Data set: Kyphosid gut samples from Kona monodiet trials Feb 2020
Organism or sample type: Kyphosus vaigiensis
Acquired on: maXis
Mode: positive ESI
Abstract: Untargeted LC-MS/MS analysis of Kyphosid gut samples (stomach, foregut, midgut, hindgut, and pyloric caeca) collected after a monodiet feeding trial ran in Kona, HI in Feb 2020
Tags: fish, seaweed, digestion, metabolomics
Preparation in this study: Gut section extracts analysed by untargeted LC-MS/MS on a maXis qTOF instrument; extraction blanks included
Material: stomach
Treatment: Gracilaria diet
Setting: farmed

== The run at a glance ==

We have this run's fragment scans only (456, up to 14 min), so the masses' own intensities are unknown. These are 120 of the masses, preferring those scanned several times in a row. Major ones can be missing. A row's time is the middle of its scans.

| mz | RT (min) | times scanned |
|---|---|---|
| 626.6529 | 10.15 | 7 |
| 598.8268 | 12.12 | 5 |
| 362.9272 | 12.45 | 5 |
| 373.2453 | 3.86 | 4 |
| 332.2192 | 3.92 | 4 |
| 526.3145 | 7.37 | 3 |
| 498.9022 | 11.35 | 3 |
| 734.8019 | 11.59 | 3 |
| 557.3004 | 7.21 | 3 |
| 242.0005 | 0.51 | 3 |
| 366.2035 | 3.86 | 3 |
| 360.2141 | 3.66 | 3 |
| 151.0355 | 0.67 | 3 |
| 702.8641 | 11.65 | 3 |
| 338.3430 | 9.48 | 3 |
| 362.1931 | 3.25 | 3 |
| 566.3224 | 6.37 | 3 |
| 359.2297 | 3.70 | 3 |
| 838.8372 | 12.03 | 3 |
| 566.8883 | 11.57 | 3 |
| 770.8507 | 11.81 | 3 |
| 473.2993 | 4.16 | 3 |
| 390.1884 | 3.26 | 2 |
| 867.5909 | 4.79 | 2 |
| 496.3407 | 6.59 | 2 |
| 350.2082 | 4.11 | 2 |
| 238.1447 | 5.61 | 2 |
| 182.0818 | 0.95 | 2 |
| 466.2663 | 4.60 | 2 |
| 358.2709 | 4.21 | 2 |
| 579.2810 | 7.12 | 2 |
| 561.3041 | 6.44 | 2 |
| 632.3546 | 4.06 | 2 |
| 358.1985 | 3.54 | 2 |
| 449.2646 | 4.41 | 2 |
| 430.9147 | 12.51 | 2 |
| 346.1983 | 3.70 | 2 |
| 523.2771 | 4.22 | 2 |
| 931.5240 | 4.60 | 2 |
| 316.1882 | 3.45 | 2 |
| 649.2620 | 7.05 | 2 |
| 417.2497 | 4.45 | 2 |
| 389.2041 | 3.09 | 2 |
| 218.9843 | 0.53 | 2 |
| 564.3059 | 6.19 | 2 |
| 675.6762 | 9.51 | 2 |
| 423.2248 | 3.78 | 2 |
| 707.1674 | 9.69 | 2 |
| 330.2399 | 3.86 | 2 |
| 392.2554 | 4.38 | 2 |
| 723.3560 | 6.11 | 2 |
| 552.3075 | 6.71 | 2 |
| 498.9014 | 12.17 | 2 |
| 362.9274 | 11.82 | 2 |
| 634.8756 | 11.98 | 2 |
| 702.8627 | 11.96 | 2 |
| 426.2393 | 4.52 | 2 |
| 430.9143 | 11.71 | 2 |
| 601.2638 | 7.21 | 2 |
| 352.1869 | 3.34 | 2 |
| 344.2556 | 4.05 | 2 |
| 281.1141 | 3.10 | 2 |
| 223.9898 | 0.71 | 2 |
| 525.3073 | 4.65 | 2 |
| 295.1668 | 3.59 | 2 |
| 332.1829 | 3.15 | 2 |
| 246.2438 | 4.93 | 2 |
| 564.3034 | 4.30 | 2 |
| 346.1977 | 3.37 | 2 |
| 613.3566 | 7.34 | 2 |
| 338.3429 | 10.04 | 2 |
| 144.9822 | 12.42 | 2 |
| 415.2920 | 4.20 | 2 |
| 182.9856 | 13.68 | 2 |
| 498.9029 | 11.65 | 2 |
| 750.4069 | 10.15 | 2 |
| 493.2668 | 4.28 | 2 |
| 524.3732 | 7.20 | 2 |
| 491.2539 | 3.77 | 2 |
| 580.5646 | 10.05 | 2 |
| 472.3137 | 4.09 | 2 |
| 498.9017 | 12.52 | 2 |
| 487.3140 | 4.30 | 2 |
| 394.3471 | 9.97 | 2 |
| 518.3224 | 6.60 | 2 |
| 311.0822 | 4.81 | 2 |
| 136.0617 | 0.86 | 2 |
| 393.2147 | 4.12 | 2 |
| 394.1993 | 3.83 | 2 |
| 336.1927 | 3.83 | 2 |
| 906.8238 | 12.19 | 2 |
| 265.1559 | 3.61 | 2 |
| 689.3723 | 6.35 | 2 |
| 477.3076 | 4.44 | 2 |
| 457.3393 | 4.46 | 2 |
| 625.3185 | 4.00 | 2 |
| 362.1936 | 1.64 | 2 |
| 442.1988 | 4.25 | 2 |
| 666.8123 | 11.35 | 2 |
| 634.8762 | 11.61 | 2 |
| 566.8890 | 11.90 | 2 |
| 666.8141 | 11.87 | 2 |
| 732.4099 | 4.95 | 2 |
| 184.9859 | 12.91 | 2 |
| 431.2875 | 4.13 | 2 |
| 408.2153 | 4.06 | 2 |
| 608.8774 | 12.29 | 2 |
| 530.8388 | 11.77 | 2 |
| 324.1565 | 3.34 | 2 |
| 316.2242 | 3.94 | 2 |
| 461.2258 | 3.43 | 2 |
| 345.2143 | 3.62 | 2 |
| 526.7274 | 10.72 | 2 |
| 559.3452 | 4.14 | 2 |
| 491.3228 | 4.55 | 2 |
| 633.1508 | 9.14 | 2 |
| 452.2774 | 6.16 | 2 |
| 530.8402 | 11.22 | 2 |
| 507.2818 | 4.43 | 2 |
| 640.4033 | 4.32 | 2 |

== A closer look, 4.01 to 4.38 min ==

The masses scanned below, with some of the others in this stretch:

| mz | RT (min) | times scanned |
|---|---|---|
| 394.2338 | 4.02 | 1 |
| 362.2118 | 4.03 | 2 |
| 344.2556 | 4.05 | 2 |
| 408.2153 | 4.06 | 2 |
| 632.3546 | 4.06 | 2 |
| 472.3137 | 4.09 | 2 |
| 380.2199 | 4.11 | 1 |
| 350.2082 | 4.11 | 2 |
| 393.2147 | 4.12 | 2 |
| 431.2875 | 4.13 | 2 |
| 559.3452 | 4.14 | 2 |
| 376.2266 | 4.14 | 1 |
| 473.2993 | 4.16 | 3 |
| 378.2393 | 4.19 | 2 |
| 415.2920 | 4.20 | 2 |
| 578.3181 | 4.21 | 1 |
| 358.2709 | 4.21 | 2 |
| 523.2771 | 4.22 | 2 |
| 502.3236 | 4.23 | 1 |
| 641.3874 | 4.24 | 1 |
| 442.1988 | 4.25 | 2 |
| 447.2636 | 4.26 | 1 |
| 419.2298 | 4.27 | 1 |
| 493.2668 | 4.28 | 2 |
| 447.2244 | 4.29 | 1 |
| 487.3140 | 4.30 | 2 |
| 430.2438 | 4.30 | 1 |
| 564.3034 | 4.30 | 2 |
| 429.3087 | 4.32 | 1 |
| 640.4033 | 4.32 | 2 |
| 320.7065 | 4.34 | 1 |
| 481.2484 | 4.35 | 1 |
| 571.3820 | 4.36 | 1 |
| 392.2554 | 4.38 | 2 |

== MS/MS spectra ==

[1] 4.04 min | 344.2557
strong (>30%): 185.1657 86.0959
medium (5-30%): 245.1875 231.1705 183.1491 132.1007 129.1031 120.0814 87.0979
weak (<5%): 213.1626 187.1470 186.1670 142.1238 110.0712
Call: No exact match. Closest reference: Leucylvaline, CC(C)CC(N)C(=O)NC(C(=O)O)C(C)C ([M+H]+ 231.1703), shifted by +113.0841 (+C6H11NO). That gives C17H33N3O4 ([M+H]+). The link is tentative.
Peaks: 231.1705 C11H23N2O3+; 187.1470 C14H19+; 185.1657 C10H21N2O+; 183.1491 C10H19N2O+; 132.1007 C6H14NO2+; 86.0959 C5H12N+

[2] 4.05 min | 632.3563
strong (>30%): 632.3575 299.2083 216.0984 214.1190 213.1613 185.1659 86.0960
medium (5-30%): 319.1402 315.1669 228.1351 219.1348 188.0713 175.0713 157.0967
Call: Fragments with one fitting formula: 86.0960 C5H12N+. Possible markers: 86.0960 (leucine or isoleucine immonium). No confident formula. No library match.

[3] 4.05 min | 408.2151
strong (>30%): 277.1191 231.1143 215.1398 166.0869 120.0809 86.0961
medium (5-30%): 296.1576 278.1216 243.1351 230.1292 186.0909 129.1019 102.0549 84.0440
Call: C20H30N3O6+; most likely C20H29N3O6 as [M+H]+. No structure assigned.
Peaks: 277.1191 C14H17N2O4+; 243.1351 C11H19N2O4+; 230.1292 C13H16N3O+; 215.1398 C10H19N2O3+; 186.0909 C12H12NO+; 166.0869 C9H12NO2+; 102.0549 C4H8NO2+; 86.0961 C5H12N+; 84.0440 C4H6NO+
Candidates for C20H29N3O6 [M+H]+, with the chance of each: Ile-Glu-Phe, CCC(C)C(N)C(=O)NC(CCC(=O)O)C(=O)NC(Cc1ccccc1)C(=O)O (0.17); Leu-Glu-Phe, CC(C)CC(N)C(=O)NC(CCC(=O)O)C(=O)NC(Cc1ccccc1)C(=O)O (0.13); not listed (0.70)

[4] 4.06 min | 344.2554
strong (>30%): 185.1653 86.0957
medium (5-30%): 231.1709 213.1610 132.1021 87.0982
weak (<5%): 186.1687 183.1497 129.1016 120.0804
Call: [M+H]+ of C17H33N3O4; a weak lead is Val-Leu-Ile, CCC(C)C(NC(=O)C(CC(C)C)NC(=O)C(N)C(C)C)C(=O)O or something close to it.
Peaks: 231.1709 C11H23N2O3+; 185.1653 C10H21N2O+; 132.1021 C6H14NO2+; 86.0957 C5H12N+

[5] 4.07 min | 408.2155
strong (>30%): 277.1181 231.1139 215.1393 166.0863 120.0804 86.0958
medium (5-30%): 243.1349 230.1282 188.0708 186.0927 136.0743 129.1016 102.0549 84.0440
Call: C20H30N3O6+; most likely C20H29N3O6 as [M+H]+. No structure assigned. Likely class: Polypeptides.
Peaks: 277.1181 C14H17N2O4+; 243.1349 C11H19N2O4+; 231.1139 C13H15N2O2+; 230.1282 C13H16N3O+; 215.1393 C10H19N2O3+; 188.0708 C11H10NO2+; 166.0863 C9H12NO2+; 102.0549 C4H8NO2+; 86.0958 C5H12N+; 84.0440 C4H6NO+
Candidates for C20H29N3O6 [M+H]+, with the chance of each: Glu-Phe-Ile, CCC(C)C(NC(=O)C(Cc1ccccc1)NC(=O)C(N)CCC(=O)O)C(=O)O (0.10); Glu-Ile-Phe, CCC(C)C(NC(=O)C(N)CCC(=O)O)C(=O)NC(Cc1ccccc1)C(=O)O (0.07); not listed (0.83)

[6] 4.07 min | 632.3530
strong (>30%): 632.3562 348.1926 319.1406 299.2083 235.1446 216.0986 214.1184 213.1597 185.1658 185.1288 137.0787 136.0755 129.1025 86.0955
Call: Fragments with one fitting formula: 86.0955 C5H12N+. Possible markers: 86.0955 (leucine or isoleucine immonium). No confident formula. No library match.

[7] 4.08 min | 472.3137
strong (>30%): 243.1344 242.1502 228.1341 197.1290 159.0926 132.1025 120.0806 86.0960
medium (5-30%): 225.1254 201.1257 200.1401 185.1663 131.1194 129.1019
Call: Ion formula probably C22H42N5O6+.
Peaks: 243.1344 C11H19N2O4+; 242.1502 C11H20N3O3+; 228.1341 C10H18N3O3+; 225.1254 C14H15N3+•; 201.1257 C12H15N3+•; 200.1401 C9H18N3O2+; 197.1290 C10H17N2O2+; 132.1025 C6H14NO2+; 86.0960 C5H12N+

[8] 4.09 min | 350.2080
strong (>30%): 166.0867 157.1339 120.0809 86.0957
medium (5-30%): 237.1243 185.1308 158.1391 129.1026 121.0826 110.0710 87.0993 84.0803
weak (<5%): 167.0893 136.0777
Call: [M+H]+ of C18H27N3O4; probably Ile-Ala-Phe, CCC(C)C(N)C(=O)NC(C)C(=O)NC(Cc1ccccc1)C(=O)O or a near isomer. Likely class: Polypeptides.
Peaks: 237.1243 C12H17N2O3+; 166.0867 C9H12NO2+; 157.1339 C8H17N2O+; 110.0710 C5H8N3+; 86.0957 C5H12N+; 84.0803 C5H10N+

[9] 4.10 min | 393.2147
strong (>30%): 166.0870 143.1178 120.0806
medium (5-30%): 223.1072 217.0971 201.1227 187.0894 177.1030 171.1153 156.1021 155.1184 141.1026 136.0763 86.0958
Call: C19H29N4O5+; most likely C19H28N4O5 as [M+H]+. No structure assigned. Likely class: Polypeptides.
Peaks: 223.1072 C11H15N2O3+; 217.0971 C12H13N2O2+; 201.1227 C9H17N2O3+; 177.1030 C10H13N2O+; 166.0870 C9H12NO2+; 156.1021 C8H14NO2+; 155.1184 C8H15N2O+; 143.1178 C7H15N2O+; 141.1026 C7H13N2O+; 136.0763 C8H10NO+; 86.0958 C5H12N+

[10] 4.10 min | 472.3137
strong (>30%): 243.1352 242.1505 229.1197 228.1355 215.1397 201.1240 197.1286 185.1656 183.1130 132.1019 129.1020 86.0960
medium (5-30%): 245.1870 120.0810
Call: Ion formula probably C22H42N5O6+. This scan alone may not settle the call.
Peaks: 245.1870 C12H25N2O3+; 243.1352 C11H19N2O4+; 242.1505 C11H20N3O3+; 229.1197 C13H15N3O+•; 215.1397 C10H19N2O3+; 201.1240 C9H17N2O3+; 197.1286 C10H17N2O2+; 185.1656 C10H21N2O+; 183.1130 C9H15N2O2+; 132.1019 C6H14NO2+; 86.0960 C5H12N+

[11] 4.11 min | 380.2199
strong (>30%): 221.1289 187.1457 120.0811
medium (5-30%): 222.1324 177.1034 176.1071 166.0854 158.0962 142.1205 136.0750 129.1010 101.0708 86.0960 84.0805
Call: [M+H]+ of C19H29N3O5; a weak lead is Thr-Leu-Phe, CC(C)CC(NC(=O)C(N)C(C)O)C(=O)NC(Cc1ccccc1)C(=O)O or something close to it.
Peaks: 221.1289 C12H17N2O2+; 176.1071 C11H14NO+; 166.0854 C9H12NO2+; 158.0962 C11H12N+; 136.0750 C8H10NO+; 101.0708 C4H9N2O+; 86.0960 C5H12N+; 84.0805 C5H10N+
Candidates for C19H29N3O5 [M+H]+, with the chance of each: Thr-Leu-Phe, CC(C)CC(NC(=O)C(N)C(C)O)C(=O)NC(Cc1ccccc1)C(=O)O (0.09); Thr-Phe-Leu, CC(C)CC(NC(=O)C(Cc1ccccc1)NC(=O)C(N)C(C)O)C(=O)O (0.06); Thr-Phe-Ile, CCC(C)C(NC(=O)C(Cc1ccccc1)NC(=O)C(N)C(C)O)C(=O)O (0.04); Thr-Ile-Phe, CCC(C)C(NC(=O)C(N)C(C)O)C(=O)NC(Cc1ccccc1)C(=O)O (0.04); not listed (0.77)

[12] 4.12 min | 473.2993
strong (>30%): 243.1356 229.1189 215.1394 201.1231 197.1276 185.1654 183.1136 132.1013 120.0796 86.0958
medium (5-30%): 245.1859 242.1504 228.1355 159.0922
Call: C22H41N4O7+; most likely C22H40N4O7 as [M+H]+. No structure assigned. This scan alone may not settle the call.
Peaks: 245.1859 C12H25N2O3+; 243.1356 C14H17N3O+•; 242.1504 C11H20N3O3+; 229.1189 C10H17N2O4+; 215.1394 C10H19N2O3+; 201.1231 C9H17N2O3+; 197.1276 C10H17N2O2+; 185.1654 C10H21N2O+; 183.1136 C9H15N2O2+; 159.0922 C10H11N2+; 132.1013 C6H14NO2+; 86.0958 C5H12N+

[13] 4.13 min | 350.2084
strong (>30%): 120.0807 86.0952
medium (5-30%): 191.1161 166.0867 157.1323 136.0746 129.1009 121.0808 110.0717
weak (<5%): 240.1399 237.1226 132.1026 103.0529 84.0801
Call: C18H28N3O4+; most likely C18H27N3O4 as [M+H]+. No structure assigned.
Peaks: 166.0867 C9H12NO2+; 157.1323 C8H17N2O+; 136.0746 C8H10NO+; 110.0717 C5H8N3+
Candidates for C18H27N3O4 [M+H]+, with the chance of each: Ala-Phe-Leu, CC(C)CC(NC(=O)C(Cc1ccccc1)NC(=O)C(C)N)C(=O)O (0.16); Ala-Phe-Ile, CCC(C)C(NC(=O)C(Cc1ccccc1)NC(=O)C(C)N)C(=O)O (0.12); not listed (0.72)

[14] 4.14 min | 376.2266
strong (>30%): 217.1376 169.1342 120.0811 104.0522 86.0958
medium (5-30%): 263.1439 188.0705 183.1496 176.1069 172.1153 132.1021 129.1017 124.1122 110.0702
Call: [M+H]+ of C17H33N3O4S; a weak lead is Met-Leu-Leu, CSCCC(N)C(=O)NC(CC(C)C)C(=O)NC(CC(C)C)C(=O)O or something close to it.
Peaks: 263.1439 C11H23N2O3S+; 217.1376 C10H21N2OS+; 188.0705 C11H10NO2+; 183.1496 C10H19N2O+; 176.1069 C11H14NO+; 172.1153 C9H18NS+; 169.1342 C9H17N2O+; 132.1021 C6H14NO2+; 124.1122 C8H14N+; 110.0702 C5H8N3+; 104.0522 C4H10NS+; 86.0958 C5H12N+

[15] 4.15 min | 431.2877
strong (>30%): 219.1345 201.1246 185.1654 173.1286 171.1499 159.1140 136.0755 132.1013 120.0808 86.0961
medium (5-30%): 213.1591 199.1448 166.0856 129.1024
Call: C20H39N4O6+; most likely C20H38N4O6 as [M+H]+. No structure assigned. Likely class: Polypeptides.
Peaks: 219.1345 C9H19N2O4+; 213.1591 C11H21N2O2+; 201.1246 C12H15N3+•; 199.1448 C10H19N2O2+; 185.1654 C10H21N2O+; 173.1286 C8H17N2O2+; 171.1499 C9H19N2O+; 166.0856 C9H12NO2+; 136.0755 C8H10NO+; 132.1013 C6H14NO2+; 86.0961 C5H12N+

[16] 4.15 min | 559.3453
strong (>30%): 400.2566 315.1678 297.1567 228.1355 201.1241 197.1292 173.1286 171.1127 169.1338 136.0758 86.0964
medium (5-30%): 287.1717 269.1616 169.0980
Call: C25H47N6O8+; most likely C25H46N6O8 as [M+H]+. No structure assigned.
Peaks: 287.1717 C12H23N4O4+; 269.1616 C12H21N4O3+; 201.1241 C9H17N2O3+; 197.1292 C10H17N2O2+; 173.1286 C8H17N2O2+; 171.1127 C8H15N2O2+; 169.1338 C9H17N2O+; 169.0980 C8H13N2O2+; 136.0758 C8H10NO+; 86.0964 C5H12N+

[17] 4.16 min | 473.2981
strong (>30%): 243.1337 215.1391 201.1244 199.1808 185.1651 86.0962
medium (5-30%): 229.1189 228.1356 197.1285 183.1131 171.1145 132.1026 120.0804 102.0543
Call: C22H41N4O7+; most likely C22H40N4O7 as [M+H]+. No structure assigned. This scan alone may not settle the call.
Peaks: 243.1337 C11H19N2O4+; 229.1189 C10H17N2O4+; 215.1391 C10H19N2O3+; 201.1244 C9H17N2O3+; 199.1808 C11H23N2O+; 197.1285 C10H17N2O2+; 185.1651 C10H21N2O+; 183.1131 C9H15N2O2+; 132.1026 C6H14NO2+; 102.0543 C4H8NO2+; 86.0962 C5H12N+

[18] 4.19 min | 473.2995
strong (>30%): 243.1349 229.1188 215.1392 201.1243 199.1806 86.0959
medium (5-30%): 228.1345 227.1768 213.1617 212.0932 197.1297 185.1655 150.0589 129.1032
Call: C22H41N4O7+; most likely C22H40N4O7 as [M+H]+. No structure assigned.
Peaks: 243.1349 C11H19N2O4+; 229.1188 C10H17N2O4+; 228.1345 C10H18N3O3+; 215.1392 C10H19N2O3+; 212.0932 C13H12N2O+•; 201.1243 C9H17N2O3+; 199.1806 C11H23N2O+; 185.1655 C10H21N2O+; 86.0959 C5H12N+

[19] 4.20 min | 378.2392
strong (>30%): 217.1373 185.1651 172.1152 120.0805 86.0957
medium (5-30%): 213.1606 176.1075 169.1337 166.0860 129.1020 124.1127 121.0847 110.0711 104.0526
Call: [M+H]+ of C20H31N3O4; a weak lead is Val-Leu-Phe, CC(C)CC(NC(=O)C(N)C(C)C)C(=O)NC(Cc1ccccc1)C(=O)O or something close to it. Likely class: Polypeptides.
Peaks: 213.1606 C11H21N2O2+; 185.1651 C10H21N2O+; 176.1075 C11H14NO+; 169.1337 C9H17N2O+; 166.0860 C9H12NO2+; 124.1127 C8H14N+; 110.0711 C5H8N3+; 86.0957 C5H12N+

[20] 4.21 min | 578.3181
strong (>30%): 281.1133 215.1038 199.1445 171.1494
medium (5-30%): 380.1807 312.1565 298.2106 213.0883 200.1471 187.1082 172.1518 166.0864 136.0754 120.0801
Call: Ion formula probably C28H44N5O8+. This scan alone may not settle the call.
Peaks: 380.1807 C18H26N3O6+; 298.2106 C15H28N3O3+; 281.1133 C13H17N2O5+; 215.1038 C9H15N2O4+; 213.0883 C12H11N3O+•; 199.1445 C10H19N2O2+; 187.1082 C8H15N2O3+; 171.1494 C9H19N2O+; 166.0864 C9H12NO2+; 136.0754 C8H10NO+

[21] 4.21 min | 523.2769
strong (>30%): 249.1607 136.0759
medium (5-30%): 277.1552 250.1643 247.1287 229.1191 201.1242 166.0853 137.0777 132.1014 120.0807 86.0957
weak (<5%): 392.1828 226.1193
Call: C25H39N4O8+; most likely C25H38N4O8 as [M+H]+. No structure assigned. Likely class: Polypeptides.
Peaks: 277.1552 C15H21N2O3+; 249.1607 C14H21N2O2+; 247.1287 C10H19N2O5+; 229.1191 C10H17N2O4+; 226.1193 C10H16N3O3+; 201.1242 C9H17N2O3+; 166.0853 C9H12NO2+; 136.0759 C8H10NO+; 132.1014 C6H14NO2+; 86.0957 C5H12N+

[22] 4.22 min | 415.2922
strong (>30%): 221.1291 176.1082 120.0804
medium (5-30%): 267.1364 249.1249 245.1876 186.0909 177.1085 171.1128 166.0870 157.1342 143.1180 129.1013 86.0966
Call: Ion formula probably C20H39N4O5+.
Peaks: 221.1291 C12H17N2O2+; 186.0909 C12H12NO+; 171.1128 C8H15N2O2+; 166.0870 C9H12NO2+; 157.1342 C8H17N2O+; 143.1180 C7H15N2O+; 86.0966 C5H12N+

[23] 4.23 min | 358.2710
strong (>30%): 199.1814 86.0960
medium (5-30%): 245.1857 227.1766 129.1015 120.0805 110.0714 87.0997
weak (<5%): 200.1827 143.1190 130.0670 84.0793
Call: C18H36N3O4+; most likely C18H35N3O4 as [M+H]+. No structure assigned.
Peaks: 245.1857 C12H25N2O3+; 227.1766 C12H23N2O2+; 199.1814 C11H23N2O+; 110.0714 C5H8N3+; 86.0960 C5H12N+
Candidates for C18H35N3O4 [M+H]+, with the chance of each: Leu-leu-leu, CC(C)CC(N)C(=O)NC(CC(C)C)C(=O)NC(CC(C)C)C(=O)O (0.15); Ile-Ile-Ile, CCC(C)C(N)C(=O)NC(C(=O)NC(C(=O)O)C(C)CC)C(C)CC (0.04); not listed (0.81)

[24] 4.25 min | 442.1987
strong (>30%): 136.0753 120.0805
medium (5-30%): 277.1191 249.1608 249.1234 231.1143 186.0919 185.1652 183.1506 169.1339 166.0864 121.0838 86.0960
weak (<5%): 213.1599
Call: [M+H]+ of C23H27N3O6; a weak lead is Glu-Phe-Phe, NC(CCC(=O)O)C(=O)NC(Cc1ccccc1)C(=O)NC(Cc1ccccc1)C(=O)O or something close to it. This scan alone may not settle the call.
Peaks: 277.1191 C14H17N2O4+; 249.1608 C14H21N2O2+; 249.1234 C13H17N2O3+; 213.1599 C11H21N2O2+; 186.0919 C12H12NO+; 185.1652 C10H21N2O+; 169.1339 C9H17N2O+; 166.0864 C9H12NO2+; 136.0753 C8H10NO+; 86.0960 C5H12N+
Candidates for C23H27N3O6 [M+H]+, with the chance of each: Glu-Phe-Phe, NC(CCC(=O)O)C(=O)NC(Cc1ccccc1)C(=O)NC(Cc1ccccc1)C(=O)O (0.08); Phe-Glu-Phe, NC(Cc1ccccc1)C(=O)NC(CCC(=O)O)C(=O)NC(Cc1ccccc1)C(=O)O (0.04); not listed (0.88)

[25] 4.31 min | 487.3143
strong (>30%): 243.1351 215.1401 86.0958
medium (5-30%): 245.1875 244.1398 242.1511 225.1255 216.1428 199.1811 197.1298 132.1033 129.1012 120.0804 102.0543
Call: C23H43N4O7+; most likely C23H42N4O7 as [M+H]+. No structure assigned.
Peaks: 245.1875 C15H23N3+•; 243.1351 C11H19N2O4+; 215.1401 C10H19N2O3+; 199.1811 C11H23N2O+; 102.0543 C4H8NO2+; 86.0958 C5H12N+

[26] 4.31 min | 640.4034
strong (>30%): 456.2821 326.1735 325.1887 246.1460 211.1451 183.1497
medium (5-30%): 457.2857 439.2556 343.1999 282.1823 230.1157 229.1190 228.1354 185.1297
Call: C30H54N7O8+; most likely C30H53N7O8 as [M+H]+. No structure assigned. Likely class: Polypeptides.
Peaks: 456.2821 C21H38N5O6+; 439.2556 C21H35N4O6+; 230.1157 C10H12N7+; 211.1451 C11H19N2O2+; 183.1497 C10H19N2O+

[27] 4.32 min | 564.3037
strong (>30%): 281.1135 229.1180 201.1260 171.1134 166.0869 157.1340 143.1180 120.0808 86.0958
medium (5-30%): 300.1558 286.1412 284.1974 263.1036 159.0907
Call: C27H42N5O8+; most likely C27H41N5O8 as [M+H]+. No structure assigned.
Peaks: 300.1558 C13H22N3O5+; 284.1974 C14H26N3O3+; 281.1135 C13H17N2O5+; 263.1036 C13H15N2O4+; 229.1180 C10H17N2O4+; 171.1134 C8H15N2O2+; 166.0869 C9H12NO2+; 159.0907 C10H11N2+; 157.1340 C8H17N2O+; 143.1180 C7H15N2O+; 86.0958 C5H12N+

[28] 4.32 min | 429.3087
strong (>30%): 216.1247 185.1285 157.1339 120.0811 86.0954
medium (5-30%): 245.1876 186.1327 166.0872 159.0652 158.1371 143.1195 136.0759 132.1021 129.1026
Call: Fragments with one fitting formula: 157.1339 C8H17N2O+, 136.0759 C8H10NO+, 132.1021 C6H14NO2+, 86.0954 C5H12N+. No confident formula. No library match.

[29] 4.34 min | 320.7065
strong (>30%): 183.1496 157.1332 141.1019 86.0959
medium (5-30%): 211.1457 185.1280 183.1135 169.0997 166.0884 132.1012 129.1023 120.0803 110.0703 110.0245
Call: Fragments with one fitting formula: 110.0245 C5H4NO2+, 86.0959 C5H12N+. Possible markers: 86.0959 (leucine or isoleucine immonium). No confident formula. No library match.

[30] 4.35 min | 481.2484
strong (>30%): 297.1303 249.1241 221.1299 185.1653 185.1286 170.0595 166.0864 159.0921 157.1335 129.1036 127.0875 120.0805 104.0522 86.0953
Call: Fragments with one fitting formula: 127.0875 C6H11N2O+, 86.0953 C5H12N+. Possible markers: 86.0953 (leucine or isoleucine immonium). No confident formula. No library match.

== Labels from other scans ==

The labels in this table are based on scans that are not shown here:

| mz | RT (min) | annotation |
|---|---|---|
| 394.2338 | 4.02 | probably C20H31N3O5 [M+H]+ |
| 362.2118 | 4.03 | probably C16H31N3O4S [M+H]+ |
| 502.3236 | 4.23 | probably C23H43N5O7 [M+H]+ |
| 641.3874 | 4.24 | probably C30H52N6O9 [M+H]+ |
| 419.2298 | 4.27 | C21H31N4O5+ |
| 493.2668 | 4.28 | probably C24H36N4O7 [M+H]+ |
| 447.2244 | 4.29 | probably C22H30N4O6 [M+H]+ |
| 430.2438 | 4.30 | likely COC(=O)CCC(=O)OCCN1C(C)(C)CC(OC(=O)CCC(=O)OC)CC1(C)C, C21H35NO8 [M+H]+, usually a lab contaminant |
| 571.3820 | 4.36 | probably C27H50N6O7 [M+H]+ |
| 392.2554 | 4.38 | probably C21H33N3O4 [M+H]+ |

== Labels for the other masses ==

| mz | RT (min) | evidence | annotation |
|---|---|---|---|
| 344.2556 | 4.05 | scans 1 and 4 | tentatively Val-Leu-Ile or an isomer, C17H33N3O4 [M+H]+ |
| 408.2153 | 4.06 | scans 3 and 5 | probably C20H29N3O6 [M+H]+ |
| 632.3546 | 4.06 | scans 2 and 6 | not assigned |
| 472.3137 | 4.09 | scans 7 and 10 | tentatively C22H42N5O6+ |
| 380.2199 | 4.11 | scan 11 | tentatively Thr-Leu-Phe or an isomer, C19H29N3O5 [M+H]+ |
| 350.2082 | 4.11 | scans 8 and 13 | likely Ile-Ala-Phe or an isomer, C18H27N3O4 [M+H]+ |
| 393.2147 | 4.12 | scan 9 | probably C19H28N4O5 [M+H]+ |
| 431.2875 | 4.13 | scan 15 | probably C20H38N4O6 [M+H]+ |
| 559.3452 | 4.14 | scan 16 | probably C25H46N6O8 [M+H]+ |
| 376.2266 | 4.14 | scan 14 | tentatively Met-Leu-Leu or an isomer, C17H33N3O4S [M+H]+ |
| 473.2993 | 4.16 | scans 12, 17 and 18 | probably C22H40N4O7 [M+H]+ |
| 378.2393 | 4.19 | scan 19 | tentatively Val-Leu-Phe or an isomer, C20H31N3O4 [M+H]+ |
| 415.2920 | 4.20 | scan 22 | tentatively C20H39N4O5+ |
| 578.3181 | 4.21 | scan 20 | tentatively C28H44N5O8+ |
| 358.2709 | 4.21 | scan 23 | probably C18H35N3O4 [M+H]+ |
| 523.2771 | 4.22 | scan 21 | probably C25H38N4O8 [M+H]+ |
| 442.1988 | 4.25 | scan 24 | tentatively Glu-Phe-Phe or an isomer, C23H27N3O6 [M+H]+ |
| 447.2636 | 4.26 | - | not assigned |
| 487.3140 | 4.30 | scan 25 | probably C23H42N4O7 [M+H]+ |
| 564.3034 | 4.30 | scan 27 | probably C27H41N5O8 [M+H]+ |
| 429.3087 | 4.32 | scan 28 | not assigned |
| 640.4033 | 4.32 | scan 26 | probably C30H53N7O8 [M+H]+ |
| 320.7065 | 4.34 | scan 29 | not assigned |
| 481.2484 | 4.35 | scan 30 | not assigned |